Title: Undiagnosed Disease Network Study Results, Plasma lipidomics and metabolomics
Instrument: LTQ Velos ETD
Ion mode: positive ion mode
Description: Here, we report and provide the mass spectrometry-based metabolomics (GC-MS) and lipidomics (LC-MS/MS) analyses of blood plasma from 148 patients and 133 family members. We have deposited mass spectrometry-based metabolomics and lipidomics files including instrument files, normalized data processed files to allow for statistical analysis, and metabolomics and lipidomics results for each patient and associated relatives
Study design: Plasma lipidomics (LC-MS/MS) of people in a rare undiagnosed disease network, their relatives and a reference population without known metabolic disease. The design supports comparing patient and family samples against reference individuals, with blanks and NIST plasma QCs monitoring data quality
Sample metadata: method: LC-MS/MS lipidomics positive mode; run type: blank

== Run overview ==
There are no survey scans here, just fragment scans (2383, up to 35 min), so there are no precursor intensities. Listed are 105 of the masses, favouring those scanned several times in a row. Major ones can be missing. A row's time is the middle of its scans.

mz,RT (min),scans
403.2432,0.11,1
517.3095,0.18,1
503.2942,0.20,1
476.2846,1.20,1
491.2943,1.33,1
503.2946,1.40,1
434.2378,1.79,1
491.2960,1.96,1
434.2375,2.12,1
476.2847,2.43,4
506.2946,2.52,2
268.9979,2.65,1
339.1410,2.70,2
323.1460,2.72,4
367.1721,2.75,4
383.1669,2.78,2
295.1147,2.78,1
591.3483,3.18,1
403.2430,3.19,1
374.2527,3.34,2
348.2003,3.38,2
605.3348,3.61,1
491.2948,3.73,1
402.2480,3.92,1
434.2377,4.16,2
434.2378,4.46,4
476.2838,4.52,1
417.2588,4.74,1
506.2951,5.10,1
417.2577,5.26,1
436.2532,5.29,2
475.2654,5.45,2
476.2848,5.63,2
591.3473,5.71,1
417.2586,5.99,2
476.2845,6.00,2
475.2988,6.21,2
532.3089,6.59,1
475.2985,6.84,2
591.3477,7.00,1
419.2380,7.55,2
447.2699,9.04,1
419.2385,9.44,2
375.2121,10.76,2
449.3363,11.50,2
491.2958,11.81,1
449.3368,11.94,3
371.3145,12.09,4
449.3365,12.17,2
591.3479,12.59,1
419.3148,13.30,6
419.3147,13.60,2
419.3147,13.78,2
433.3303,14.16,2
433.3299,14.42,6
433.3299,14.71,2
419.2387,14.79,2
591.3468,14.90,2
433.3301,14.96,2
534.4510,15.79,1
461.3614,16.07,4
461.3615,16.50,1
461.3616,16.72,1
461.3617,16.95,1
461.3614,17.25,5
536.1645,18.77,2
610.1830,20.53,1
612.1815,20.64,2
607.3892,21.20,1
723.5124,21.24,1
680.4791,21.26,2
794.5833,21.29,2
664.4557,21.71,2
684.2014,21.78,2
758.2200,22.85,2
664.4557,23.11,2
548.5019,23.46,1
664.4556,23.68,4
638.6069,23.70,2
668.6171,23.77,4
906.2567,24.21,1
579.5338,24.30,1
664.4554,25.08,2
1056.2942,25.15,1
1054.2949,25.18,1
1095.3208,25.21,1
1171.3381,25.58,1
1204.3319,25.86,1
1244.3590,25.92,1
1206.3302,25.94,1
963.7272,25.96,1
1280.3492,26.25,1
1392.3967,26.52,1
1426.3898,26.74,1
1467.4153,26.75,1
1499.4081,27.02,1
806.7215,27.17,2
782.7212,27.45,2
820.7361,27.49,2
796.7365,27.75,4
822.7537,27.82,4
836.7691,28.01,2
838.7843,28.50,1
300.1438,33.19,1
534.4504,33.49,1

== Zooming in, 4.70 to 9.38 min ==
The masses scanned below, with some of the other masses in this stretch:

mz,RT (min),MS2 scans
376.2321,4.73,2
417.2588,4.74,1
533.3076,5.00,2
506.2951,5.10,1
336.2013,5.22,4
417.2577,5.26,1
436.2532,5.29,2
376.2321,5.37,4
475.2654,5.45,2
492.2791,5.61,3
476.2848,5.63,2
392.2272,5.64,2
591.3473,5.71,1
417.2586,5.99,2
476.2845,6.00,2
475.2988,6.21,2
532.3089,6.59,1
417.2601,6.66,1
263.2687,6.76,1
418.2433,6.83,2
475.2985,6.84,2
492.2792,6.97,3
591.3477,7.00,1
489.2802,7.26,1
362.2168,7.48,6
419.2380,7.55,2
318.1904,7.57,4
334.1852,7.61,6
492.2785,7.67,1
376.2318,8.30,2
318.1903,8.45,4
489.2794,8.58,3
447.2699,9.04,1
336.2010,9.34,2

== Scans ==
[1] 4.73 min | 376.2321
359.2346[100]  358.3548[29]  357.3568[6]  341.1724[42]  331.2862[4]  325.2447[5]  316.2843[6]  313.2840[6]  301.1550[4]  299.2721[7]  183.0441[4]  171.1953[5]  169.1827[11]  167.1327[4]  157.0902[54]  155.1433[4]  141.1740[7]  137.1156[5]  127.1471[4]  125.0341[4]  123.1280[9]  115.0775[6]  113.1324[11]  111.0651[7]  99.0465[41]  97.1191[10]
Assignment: Tentative composition C18H34NO7+. This scan alone may not settle the call. Much of the strong signal is not assigned to this ion.

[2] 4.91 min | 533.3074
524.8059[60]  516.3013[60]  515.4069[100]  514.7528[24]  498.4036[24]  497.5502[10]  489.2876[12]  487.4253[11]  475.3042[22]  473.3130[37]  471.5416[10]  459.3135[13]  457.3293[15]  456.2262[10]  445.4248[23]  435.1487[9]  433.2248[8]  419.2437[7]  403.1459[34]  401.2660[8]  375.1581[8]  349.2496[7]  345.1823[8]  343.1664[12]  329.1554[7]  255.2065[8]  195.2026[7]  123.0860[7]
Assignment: Tentative composition C25H45N2O10+. Another ion of the same compound would help confirm this.

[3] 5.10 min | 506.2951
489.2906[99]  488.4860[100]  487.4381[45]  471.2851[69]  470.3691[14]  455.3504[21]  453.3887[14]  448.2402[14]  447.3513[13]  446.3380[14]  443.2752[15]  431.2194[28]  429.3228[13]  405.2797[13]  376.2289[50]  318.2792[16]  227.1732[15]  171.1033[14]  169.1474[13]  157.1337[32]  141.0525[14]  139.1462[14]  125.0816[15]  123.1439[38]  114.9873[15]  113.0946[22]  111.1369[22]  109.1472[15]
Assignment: By mass alone: 157.1337 C8H17N2O+, 125.0816 C5H9N4+.

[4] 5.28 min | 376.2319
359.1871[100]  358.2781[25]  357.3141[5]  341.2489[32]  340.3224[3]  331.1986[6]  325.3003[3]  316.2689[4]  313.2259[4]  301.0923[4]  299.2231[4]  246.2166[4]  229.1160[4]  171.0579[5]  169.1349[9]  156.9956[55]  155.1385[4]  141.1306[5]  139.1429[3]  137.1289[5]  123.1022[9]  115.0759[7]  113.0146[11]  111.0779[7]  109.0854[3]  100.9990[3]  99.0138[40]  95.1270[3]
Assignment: Tentative composition C18H34NO7+. This scan alone may not settle the call. Much of the strong signal is not assigned to this ion.

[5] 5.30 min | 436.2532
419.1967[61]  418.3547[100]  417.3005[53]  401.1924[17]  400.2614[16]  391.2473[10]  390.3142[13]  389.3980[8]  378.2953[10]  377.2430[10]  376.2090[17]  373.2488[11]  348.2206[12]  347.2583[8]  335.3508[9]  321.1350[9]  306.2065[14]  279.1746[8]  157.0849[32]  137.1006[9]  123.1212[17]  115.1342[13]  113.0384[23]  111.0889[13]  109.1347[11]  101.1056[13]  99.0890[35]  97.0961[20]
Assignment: By mass alone: 113.0384 C9H5+.

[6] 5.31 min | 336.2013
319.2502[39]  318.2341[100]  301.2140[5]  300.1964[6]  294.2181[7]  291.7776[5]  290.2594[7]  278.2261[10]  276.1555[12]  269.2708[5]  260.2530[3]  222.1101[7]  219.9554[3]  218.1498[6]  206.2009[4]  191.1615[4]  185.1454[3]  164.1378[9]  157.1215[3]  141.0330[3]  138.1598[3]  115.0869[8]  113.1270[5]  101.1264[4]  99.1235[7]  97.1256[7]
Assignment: Tentative composition C15H30NO7+. Another ion of the same compound would help confirm this. Much of the strong signal is not assigned to this ion.

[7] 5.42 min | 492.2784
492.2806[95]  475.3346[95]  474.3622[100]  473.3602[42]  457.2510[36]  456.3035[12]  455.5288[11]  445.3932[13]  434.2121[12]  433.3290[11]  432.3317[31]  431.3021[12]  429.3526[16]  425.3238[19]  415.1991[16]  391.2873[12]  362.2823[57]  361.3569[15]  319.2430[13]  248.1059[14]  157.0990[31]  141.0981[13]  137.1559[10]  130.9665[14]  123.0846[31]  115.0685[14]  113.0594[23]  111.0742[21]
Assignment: Tentative composition C23H42NO10+. This scan alone may not settle the call. Much of the strong signal is not assigned to this ion.

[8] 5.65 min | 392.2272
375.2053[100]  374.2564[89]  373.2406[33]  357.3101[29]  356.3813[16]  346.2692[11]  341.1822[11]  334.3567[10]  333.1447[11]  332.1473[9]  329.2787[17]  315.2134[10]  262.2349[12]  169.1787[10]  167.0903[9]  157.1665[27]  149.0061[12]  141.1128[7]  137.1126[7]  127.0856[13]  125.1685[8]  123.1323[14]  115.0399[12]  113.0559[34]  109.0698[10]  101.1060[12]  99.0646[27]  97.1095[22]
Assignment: By mass alone: 141.1128 C6H13N4+.

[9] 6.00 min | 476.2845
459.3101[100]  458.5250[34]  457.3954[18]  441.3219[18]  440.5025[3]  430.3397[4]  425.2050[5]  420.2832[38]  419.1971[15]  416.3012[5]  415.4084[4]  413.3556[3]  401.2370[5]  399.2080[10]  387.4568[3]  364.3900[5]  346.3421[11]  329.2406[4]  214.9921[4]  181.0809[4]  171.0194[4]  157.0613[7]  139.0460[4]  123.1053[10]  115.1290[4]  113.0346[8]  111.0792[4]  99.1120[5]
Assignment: Tentative composition C23H42NO9+. This scan alone may not settle the call. Much of the strong signal is not assigned to this ion.

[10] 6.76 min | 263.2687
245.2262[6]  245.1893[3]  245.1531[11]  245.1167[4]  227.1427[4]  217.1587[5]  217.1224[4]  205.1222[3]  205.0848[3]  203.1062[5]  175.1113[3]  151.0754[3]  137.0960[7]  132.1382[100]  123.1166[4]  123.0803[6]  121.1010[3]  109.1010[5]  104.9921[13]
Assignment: Tentative composition C14H35N2O2+. Estimated probability 0.74.
Assigned peaks: 109.1010 = C8H13+; 132.1382 = C7H18NO+ (C7H17NO lost)

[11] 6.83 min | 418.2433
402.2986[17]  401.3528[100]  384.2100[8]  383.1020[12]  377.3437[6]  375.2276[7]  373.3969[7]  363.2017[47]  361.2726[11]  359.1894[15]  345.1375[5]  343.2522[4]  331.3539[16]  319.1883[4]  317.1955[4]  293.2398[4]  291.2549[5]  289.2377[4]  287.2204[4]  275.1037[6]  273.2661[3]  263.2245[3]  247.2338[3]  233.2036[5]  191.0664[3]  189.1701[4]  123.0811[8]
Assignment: Tentative composition C20H36NO8+. This scan alone may not settle the call. Much of the strong signal is not assigned to this ion.

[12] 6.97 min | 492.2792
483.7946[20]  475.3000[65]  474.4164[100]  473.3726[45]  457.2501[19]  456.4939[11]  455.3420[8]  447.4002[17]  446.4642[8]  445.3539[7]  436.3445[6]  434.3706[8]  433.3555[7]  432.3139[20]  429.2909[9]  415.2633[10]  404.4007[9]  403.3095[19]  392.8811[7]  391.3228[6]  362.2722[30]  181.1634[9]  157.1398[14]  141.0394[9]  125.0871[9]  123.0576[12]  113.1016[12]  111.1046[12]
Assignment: The ion is C23H42NO10+. This scan alone may not settle the call.

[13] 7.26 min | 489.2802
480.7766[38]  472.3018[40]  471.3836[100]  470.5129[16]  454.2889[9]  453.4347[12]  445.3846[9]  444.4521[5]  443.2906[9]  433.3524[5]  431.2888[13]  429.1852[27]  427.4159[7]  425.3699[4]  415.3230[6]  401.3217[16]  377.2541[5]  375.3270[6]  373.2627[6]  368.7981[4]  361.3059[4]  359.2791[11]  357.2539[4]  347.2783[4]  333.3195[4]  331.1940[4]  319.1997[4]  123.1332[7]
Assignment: Tentative composition C26H42NaO7+. This scan alone may not settle the call. Much of the strong signal is not assigned to this ion.

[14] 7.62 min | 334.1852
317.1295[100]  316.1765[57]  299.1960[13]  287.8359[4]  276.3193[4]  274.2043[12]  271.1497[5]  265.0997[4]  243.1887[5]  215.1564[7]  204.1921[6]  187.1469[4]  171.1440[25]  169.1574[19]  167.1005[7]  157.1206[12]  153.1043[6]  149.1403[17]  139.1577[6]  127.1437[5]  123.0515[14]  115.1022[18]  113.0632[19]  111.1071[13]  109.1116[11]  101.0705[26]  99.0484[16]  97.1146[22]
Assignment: Tentative composition C15H28NO7+. This scan alone may not settle the call.

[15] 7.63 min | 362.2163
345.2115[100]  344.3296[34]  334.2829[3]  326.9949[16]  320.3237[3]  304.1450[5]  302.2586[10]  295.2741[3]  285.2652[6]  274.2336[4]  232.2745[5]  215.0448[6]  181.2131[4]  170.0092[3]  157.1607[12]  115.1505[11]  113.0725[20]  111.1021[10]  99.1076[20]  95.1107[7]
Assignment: The ion is C17H32NO7+. This scan alone may not settle the call.

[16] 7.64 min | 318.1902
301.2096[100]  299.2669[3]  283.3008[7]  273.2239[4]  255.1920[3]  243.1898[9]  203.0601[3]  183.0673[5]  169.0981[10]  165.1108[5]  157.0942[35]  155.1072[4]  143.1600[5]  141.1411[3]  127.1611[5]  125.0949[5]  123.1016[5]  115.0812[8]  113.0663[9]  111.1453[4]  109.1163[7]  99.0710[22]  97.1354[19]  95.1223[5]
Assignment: The ion is C15H28NO6+. This scan alone may not settle the call. Much of the strong signal is not assigned to this ion.

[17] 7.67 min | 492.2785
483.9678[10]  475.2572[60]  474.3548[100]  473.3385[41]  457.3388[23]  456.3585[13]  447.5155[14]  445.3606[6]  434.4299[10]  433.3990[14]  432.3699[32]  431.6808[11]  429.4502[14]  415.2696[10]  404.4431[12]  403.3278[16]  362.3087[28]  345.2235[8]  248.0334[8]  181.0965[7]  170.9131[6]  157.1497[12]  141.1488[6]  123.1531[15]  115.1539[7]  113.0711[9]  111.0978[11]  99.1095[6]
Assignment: Tentative composition C23H42NO10+. This scan alone may not settle the call.

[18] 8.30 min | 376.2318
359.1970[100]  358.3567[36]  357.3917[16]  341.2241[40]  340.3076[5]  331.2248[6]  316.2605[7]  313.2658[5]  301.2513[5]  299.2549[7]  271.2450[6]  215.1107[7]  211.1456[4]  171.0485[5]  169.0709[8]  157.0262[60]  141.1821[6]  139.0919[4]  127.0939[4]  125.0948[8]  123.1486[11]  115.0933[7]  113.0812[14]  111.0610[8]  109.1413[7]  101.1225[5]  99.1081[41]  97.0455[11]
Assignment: Tentative composition C18H34NO7+. This scan alone may not settle the call. Much of the strong signal is not assigned to this ion.

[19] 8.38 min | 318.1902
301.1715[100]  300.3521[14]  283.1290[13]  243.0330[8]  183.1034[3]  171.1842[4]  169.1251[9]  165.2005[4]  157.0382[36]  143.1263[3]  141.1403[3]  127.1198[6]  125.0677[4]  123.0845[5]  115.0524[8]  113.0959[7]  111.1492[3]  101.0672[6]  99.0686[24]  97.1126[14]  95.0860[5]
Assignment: Tentative composition C15H28NO6+. This scan alone may not settle the call. Much of the strong signal is not assigned to this ion.

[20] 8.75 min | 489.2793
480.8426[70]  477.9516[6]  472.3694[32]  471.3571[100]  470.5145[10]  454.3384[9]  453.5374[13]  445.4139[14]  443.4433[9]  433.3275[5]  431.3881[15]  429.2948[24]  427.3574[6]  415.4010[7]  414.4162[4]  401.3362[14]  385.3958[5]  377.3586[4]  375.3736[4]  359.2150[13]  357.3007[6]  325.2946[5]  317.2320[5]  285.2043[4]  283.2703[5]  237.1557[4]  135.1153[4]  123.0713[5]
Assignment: Tentative composition C26H42NaO7+. This scan alone may not settle the call. Much of the strong signal is not assigned to this ion.

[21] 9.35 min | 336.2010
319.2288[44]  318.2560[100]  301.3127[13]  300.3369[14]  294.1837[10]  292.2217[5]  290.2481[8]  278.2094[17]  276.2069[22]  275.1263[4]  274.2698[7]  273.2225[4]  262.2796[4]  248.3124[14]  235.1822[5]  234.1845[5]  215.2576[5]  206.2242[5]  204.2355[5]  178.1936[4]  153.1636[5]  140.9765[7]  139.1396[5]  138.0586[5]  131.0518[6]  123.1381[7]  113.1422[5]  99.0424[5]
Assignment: Tentative composition C15H30NO7+. Another ion of the same compound would help confirm this. Much of the strong signal is not assigned to this ion.

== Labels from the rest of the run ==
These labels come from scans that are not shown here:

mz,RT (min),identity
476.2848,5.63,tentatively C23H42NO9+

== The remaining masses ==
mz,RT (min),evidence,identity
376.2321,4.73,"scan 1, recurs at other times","tentatively C18H34NO7+ (the spectrum may be mixed) (perhaps background, or a peak's tail)"
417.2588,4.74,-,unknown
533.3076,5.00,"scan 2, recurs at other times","tentatively C25H45N2O10+ (perhaps background, or a peak's tail)"
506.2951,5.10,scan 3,unknown
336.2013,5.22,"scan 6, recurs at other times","tentatively C15H30NO7+ (the spectrum may be mixed) (perhaps background, or a peak's tail)"
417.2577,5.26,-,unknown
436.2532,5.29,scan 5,unknown
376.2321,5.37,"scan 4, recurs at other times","tentatively C18H34NO7+ (the spectrum may be mixed) (perhaps background, or a peak's tail)"
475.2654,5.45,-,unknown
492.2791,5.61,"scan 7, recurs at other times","tentatively C23H42NO10+ (the spectrum may be mixed) (perhaps background, or a peak's tail)"
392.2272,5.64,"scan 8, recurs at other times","unknown (perhaps background, or a peak's tail)"
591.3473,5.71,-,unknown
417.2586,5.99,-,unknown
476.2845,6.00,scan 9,tentatively C23H42NO9+ (the spectrum may be mixed)
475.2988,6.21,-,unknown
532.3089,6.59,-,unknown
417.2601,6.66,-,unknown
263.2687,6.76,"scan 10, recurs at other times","tentatively C14H35N2O2+ (perhaps background, or a peak's tail)"
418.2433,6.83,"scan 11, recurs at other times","tentatively C20H36NO8+ (the spectrum may be mixed) (perhaps background, or a peak's tail)"
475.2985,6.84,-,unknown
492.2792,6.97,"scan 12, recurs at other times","probably C23H42NO10+ (perhaps background, or a peak's tail)"
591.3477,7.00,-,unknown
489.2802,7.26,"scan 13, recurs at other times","tentatively C26H42NaO7+ (the spectrum may be mixed) (perhaps background, or a peak's tail)"
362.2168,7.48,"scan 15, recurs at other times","probably C17H32NO7+ (perhaps background, or a peak's tail)"
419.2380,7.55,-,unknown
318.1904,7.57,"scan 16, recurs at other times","probably C15H28NO6+ (the spectrum may be mixed) (perhaps background, or a peak's tail)"
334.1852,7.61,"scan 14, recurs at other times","tentatively C15H28NO7+ (perhaps background, or a peak's tail)"
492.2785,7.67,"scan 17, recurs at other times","tentatively C23H42NO10+ (perhaps background, or a peak's tail)"
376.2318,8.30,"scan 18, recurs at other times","tentatively C18H34NO7+ (the spectrum may be mixed) (perhaps background, or a peak's tail)"
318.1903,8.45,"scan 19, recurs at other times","tentatively C15H28NO6+ (the spectrum may be mixed) (perhaps background, or a peak's tail)"
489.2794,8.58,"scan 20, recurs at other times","tentatively C26H42NaO7+ (the spectrum may be mixed) (perhaps background, or a peak's tail)"
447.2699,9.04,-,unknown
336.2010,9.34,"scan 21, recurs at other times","tentatively C15H30NO7+ (the spectrum may be mixed) (perhaps background, or a peak's tail)"